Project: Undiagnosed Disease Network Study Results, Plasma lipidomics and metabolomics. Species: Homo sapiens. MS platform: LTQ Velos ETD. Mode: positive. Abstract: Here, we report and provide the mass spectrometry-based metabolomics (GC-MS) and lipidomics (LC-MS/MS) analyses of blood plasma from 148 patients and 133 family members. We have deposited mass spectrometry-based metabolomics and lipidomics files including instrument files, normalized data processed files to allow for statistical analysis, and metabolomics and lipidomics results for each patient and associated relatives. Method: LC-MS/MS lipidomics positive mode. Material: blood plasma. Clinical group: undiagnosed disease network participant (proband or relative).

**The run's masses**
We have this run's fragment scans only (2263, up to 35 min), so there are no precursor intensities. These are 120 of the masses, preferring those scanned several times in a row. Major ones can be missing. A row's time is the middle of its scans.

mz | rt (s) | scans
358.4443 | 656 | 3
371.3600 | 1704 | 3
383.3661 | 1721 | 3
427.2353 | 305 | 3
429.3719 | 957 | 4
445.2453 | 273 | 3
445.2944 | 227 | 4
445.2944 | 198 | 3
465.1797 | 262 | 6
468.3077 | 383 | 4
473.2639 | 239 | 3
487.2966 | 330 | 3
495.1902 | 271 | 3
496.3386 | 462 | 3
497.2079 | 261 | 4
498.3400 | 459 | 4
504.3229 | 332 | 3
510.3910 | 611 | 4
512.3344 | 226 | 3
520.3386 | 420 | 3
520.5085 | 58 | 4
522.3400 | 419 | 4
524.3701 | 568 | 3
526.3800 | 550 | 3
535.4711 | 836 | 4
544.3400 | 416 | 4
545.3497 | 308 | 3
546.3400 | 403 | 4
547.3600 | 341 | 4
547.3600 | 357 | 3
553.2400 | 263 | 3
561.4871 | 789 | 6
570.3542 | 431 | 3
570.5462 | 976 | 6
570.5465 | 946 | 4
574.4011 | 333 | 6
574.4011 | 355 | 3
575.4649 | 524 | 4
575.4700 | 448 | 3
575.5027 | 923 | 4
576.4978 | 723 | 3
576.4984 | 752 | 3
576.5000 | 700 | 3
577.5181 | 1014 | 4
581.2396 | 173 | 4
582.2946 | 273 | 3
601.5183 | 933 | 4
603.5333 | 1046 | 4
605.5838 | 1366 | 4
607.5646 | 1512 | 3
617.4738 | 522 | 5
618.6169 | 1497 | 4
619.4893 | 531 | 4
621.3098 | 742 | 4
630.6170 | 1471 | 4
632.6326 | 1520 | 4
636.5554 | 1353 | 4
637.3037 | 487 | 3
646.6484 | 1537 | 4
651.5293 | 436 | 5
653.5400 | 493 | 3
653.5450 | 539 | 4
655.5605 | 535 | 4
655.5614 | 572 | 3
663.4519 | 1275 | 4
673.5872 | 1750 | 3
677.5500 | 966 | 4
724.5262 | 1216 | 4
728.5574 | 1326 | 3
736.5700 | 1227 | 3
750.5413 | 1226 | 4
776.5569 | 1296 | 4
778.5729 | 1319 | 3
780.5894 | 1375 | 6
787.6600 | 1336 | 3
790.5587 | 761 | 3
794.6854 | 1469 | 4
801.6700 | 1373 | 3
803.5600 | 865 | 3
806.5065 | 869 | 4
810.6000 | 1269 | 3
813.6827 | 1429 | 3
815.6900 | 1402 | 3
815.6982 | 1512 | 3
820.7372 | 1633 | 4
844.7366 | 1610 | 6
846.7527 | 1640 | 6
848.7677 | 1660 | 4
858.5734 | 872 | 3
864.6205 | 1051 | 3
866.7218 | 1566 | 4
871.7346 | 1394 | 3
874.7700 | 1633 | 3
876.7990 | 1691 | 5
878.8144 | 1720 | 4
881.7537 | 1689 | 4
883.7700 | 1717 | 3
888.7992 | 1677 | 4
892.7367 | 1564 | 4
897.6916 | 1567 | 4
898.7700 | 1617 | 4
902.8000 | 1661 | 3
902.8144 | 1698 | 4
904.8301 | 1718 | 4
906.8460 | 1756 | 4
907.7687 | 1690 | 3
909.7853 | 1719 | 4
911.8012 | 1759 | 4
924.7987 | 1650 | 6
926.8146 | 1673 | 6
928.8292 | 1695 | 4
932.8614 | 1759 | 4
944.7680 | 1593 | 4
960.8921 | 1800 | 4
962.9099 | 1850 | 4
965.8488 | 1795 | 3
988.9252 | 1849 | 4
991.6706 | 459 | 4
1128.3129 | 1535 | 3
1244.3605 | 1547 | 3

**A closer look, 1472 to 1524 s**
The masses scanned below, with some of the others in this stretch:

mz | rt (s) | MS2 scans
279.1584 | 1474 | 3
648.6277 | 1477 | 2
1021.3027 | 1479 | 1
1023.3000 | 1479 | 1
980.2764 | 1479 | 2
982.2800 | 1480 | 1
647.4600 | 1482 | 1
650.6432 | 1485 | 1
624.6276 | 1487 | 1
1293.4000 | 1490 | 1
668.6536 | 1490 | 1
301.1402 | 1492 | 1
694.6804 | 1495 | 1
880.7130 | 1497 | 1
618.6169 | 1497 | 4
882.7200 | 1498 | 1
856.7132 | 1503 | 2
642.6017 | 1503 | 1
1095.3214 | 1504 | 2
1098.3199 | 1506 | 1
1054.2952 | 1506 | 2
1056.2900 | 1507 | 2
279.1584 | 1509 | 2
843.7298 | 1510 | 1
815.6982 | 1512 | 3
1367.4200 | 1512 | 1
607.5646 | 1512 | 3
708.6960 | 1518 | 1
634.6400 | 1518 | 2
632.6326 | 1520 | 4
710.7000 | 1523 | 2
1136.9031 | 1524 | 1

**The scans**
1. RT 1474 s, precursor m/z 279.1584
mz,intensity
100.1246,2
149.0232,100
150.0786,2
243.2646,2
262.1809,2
C16H23O4+; most likely C16H22O4 as [M+H]+. No structure assigned.
Annotated peaks: 149.0232: C8H5O3+
Ranked candidates for C16H22O4 [M+H]+: Dibutyl phthalate, CCCCOC(=O)c1ccccc1C(=O)OCCCC, p=27%; Diisobutyl phthalate, CC(C)COC(=O)c1ccccc1C(=O)OCC(C)C, p=8%; Octyl hydrogen phthalate, CCCCCCCCOC(=O)c1ccccc1C(=O)O, p=6%; other, p=59%

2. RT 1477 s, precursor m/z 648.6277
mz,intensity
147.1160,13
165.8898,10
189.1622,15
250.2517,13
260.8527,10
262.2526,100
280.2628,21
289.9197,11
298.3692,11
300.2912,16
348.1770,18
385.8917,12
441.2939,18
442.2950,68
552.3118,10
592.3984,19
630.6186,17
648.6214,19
C42H82NO3+; most likely C42H81NO3 as [M+H]+. No structure assigned.

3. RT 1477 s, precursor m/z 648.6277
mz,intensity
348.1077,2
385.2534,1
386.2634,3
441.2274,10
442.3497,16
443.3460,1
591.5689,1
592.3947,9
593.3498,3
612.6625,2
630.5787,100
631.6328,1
Composition C42H82NO3+; not identified further. A better scan would help confirm this. Some main peaks are unassigned, so the spectrum may be mixed.

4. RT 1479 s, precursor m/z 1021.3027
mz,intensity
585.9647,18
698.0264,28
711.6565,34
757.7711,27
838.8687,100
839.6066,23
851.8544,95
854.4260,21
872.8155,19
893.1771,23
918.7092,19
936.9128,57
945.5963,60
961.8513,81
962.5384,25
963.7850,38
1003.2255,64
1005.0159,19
Ion formula probably C47H54N2NaO22+. Another ion of the same compound would help confirm this. Some main peaks are unassigned, so the spectrum may be mixed.

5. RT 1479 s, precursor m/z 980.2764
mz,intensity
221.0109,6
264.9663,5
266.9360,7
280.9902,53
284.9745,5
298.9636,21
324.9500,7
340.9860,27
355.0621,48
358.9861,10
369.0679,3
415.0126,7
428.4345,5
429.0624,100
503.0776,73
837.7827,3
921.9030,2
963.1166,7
C45H51NNaO22+; most likely C45H51NO22 as [M+Na]+. No structure assigned. A better scan would help confirm this.
Annotated peaks: 280.9902: C9H6NaO9+; 340.9860: C8H7NO14+•; 358.9861: C10H8NaO13+; 429.0624: C15H18NaO13+; 503.0776: C21H20NaO13+

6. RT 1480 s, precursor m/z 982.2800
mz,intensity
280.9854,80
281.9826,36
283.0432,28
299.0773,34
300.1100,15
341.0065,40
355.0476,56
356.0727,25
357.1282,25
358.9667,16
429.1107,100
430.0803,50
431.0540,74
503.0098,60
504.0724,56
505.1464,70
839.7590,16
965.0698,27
Ion formula probably C43H52NO25+.
Annotated peaks: 356.0727: C15H16O10+•; 357.1282: C27H17O+; 503.0098: C21H11O15+

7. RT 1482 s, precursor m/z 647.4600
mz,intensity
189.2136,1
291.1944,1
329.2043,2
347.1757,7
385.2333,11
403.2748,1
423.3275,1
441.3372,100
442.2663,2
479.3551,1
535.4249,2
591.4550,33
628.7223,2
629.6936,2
Ion formula probably C42H64O3P+. A better scan would help confirm this.

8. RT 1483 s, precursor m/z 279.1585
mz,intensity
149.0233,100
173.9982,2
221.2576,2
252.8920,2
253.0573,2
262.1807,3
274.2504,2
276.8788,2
C16H23O4+; most likely C16H22O4 as [M+H]+. No structure assigned. Likely class: Benzene and substituted derivatives.
Annotated peaks: 149.0233: C8H5O3+
Ranked candidates for C16H22O4 [M+H]+: Dibutyl phthalate, CCCCOC(=O)c1ccccc1C(=O)OCCCC, p=29%; Diisobutyl phthalate, CC(C)COC(=O)c1ccccc1C(=O)OCC(C)C, p=7%; Octyl hydrogen phthalate, CCCCCCCCOC(=O)c1ccccc1C(=O)O, p=5%; other, p=59%

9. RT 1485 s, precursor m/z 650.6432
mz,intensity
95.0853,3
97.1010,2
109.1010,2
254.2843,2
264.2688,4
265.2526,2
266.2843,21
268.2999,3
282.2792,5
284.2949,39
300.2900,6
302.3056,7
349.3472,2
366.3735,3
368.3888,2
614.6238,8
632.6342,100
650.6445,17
A weak lead: Cer 42:1;O2, C42H83NO3, [M+H]+.
Annotated peaks: 264.2688: C18H34N+; 266.2843: C18H36N+; 282.2792: C18H36NO+; 284.2949: C18H38NO+; 300.2900: C18H38NO2+; 302.3056: C18H40NO2+; 614.6238: C42H80NO+ (2 H2O lost); 632.6342: C42H82NO2+ (H2O lost); 650.6445: C42H84NO3+ precursor

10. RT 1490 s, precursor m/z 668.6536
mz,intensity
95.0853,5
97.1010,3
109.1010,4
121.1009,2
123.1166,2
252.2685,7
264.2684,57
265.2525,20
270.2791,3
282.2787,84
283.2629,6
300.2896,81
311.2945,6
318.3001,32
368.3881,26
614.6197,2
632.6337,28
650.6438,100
Likely the lipid Cer 42:0;O3 (C42H85NO4, [M+H]+).
Annotated peaks: 95.0853: C7H11+; 252.2685: C17H34N+; 264.2684: C18H34N+; 265.2525: C18H33O+; 282.2787: C18H36NO+; 283.2629: C18H35O2+; 300.2896: C18H38NO2+; 311.2945: C20H39O2+; 318.3001: C18H40NO3+; 368.3881: C24H50NO+; 632.6337: C42H82NO2+ (2 H2O lost); 650.6438: C42H84NO3+ (H2O lost)

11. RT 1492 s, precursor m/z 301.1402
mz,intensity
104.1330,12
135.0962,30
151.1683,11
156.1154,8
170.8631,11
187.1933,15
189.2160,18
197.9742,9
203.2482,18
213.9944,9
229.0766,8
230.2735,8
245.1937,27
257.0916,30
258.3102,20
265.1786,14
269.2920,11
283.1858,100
Ion formula probably C16H22NaO4+. A better scan would help confirm this. Some main peaks are unassigned, so the spectrum may be mixed.

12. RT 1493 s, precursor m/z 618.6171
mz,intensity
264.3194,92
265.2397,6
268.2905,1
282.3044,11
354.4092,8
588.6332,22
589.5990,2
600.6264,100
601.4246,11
Reads as inorganic or metal-containing ion.

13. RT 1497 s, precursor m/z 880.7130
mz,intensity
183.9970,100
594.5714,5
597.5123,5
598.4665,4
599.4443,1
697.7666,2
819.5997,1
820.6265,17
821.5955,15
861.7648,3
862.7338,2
Ion formula probably C52H99NO7P+.

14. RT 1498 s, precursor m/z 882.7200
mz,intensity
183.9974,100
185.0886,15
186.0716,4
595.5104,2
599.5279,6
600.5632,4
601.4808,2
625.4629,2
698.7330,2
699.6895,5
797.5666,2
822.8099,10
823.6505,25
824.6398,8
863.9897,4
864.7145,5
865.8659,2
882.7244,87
Ion formula probably C52H99NO7P+. The selected precursor is its M+2 isotope peak.

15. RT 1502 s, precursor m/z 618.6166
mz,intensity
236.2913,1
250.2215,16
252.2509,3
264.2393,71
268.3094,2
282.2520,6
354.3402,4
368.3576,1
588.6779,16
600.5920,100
Composition C41H80NO2+; not identified further. A better scan would help confirm this. Some main peaks are unassigned, so the spectrum may be mixed.

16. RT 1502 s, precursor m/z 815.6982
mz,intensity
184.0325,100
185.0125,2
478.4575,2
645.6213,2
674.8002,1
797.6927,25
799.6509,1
Ion formula probably C47H96N2O6P+. A better scan would help confirm this.

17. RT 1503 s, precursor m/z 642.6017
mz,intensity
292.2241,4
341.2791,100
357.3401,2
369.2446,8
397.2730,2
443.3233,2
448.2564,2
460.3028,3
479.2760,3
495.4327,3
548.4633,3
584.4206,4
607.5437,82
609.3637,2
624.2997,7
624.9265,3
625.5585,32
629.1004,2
Ion formula probably C39H80NO5+. Some main peaks are unassigned, so the spectrum may be mixed.

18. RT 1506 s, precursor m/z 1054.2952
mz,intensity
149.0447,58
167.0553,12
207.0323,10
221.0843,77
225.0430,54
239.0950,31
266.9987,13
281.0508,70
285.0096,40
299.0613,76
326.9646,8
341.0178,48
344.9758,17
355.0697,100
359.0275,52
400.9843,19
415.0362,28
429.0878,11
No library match. No formula scored well. Small ions: 149.0447 C5H9O5+.

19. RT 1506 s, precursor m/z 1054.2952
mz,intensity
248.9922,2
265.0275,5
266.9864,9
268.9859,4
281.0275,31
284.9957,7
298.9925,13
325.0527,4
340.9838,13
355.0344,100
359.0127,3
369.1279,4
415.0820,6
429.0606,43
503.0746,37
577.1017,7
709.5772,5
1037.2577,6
Reads as siloxane background ion. A better scan would help confirm this.

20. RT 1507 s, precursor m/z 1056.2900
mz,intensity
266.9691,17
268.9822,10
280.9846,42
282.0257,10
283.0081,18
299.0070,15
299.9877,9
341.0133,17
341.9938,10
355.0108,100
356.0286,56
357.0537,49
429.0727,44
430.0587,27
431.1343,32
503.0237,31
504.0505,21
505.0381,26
Reads as siloxane background ion. A better scan would help confirm this.

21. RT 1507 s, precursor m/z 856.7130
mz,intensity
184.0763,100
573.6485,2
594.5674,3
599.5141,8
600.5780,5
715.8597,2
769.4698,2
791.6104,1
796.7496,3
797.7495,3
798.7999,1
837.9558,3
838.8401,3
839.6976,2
A weak lead: PC O-42:2, C50H98NO7P, [M+H]+.
Annotated peaks: 184.0763: C12H10NO+; 599.5141: C36H72O4P+

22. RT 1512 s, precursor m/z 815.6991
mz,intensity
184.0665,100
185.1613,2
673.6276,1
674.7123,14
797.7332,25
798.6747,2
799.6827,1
Ion formula probably C47H96N2O6P+.

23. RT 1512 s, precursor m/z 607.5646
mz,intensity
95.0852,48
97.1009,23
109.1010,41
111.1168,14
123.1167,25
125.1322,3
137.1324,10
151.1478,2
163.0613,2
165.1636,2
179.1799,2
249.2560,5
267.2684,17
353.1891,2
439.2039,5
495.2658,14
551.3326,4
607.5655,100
Composition C39H75O4+; not identified further. Likely class: Glycerolipids.
Annotated peaks: 95.0852: C7H11+; 97.1009: C7H13+; 109.1010: C8H13+; 111.1168: C8H15+; 123.1167: C9H15+; 125.1322: C9H17+; 137.1324: C10H17+; 151.1478: C11H19+; 165.1636: C12H21+; 179.1799: C13H23+; 267.2684: C18H35O+; 607.5655: C39H75O4+ precursor

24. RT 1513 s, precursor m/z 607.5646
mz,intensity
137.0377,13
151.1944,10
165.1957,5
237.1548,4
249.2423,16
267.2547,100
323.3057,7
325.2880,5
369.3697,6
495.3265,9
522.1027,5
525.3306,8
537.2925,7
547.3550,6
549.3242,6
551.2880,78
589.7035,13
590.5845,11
Composition C39H75O4+; not identified further. A better scan would help confirm this.

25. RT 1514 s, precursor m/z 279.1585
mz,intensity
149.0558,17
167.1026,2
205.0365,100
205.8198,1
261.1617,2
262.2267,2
Composition C16H23O4+; not identified further. A better scan would help confirm this. Some main peaks are unassigned, so the spectrum may be mixed.

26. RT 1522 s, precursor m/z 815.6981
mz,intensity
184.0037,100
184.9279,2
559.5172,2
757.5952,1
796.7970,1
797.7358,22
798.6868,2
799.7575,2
Ion formula probably C47H96N2O6P+.

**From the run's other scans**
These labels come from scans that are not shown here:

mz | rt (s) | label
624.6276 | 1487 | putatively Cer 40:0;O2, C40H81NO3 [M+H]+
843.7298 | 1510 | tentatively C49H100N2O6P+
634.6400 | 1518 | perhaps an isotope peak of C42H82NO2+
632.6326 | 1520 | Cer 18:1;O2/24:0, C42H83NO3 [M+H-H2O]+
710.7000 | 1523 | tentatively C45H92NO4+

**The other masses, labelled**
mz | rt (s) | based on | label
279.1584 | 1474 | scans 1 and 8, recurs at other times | probably C16H22O4 [M+H]+ (perhaps background, or a peak's tail)
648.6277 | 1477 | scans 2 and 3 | probably C42H81NO3 [M+H]+
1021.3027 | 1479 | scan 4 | tentatively C47H54N2NaO22+ (the spectrum may be mixed)
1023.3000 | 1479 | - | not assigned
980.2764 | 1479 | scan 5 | probably C45H51NO22 [M+Na]+
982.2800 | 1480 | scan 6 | tentatively C43H52NO25+
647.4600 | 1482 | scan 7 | tentatively C42H64O3P+
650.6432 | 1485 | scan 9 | tentatively Cer 42:1;O2, C42H83NO3 [M+H]+
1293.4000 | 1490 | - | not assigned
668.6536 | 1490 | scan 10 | likely Cer 42:0;O3, C42H85NO4 [M+H]+
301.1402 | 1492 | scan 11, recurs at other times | tentatively C16H22NaO4+ (the spectrum may be mixed) (perhaps background, or a peak's tail)
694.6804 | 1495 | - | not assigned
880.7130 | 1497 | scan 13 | tentatively C52H99NO7P+
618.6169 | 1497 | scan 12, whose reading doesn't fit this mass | not assigned
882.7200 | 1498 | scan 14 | perhaps an isotope peak of C52H99NO7P+
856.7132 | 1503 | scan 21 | tentatively PC O-42:2, C50H98NO7P [M+H]+
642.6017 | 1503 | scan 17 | tentatively C39H80NO5+ (the spectrum may be mixed)
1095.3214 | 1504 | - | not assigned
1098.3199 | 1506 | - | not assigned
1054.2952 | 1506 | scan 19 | probably a siloxane background ion
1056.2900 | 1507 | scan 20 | probably a siloxane background ion
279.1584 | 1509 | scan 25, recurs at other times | probably C16H23O4+ (the spectrum may be mixed) (perhaps background, or a peak's tail)
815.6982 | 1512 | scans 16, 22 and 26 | tentatively C47H96N2O6P+
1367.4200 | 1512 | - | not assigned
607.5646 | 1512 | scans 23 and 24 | C39H75O4+
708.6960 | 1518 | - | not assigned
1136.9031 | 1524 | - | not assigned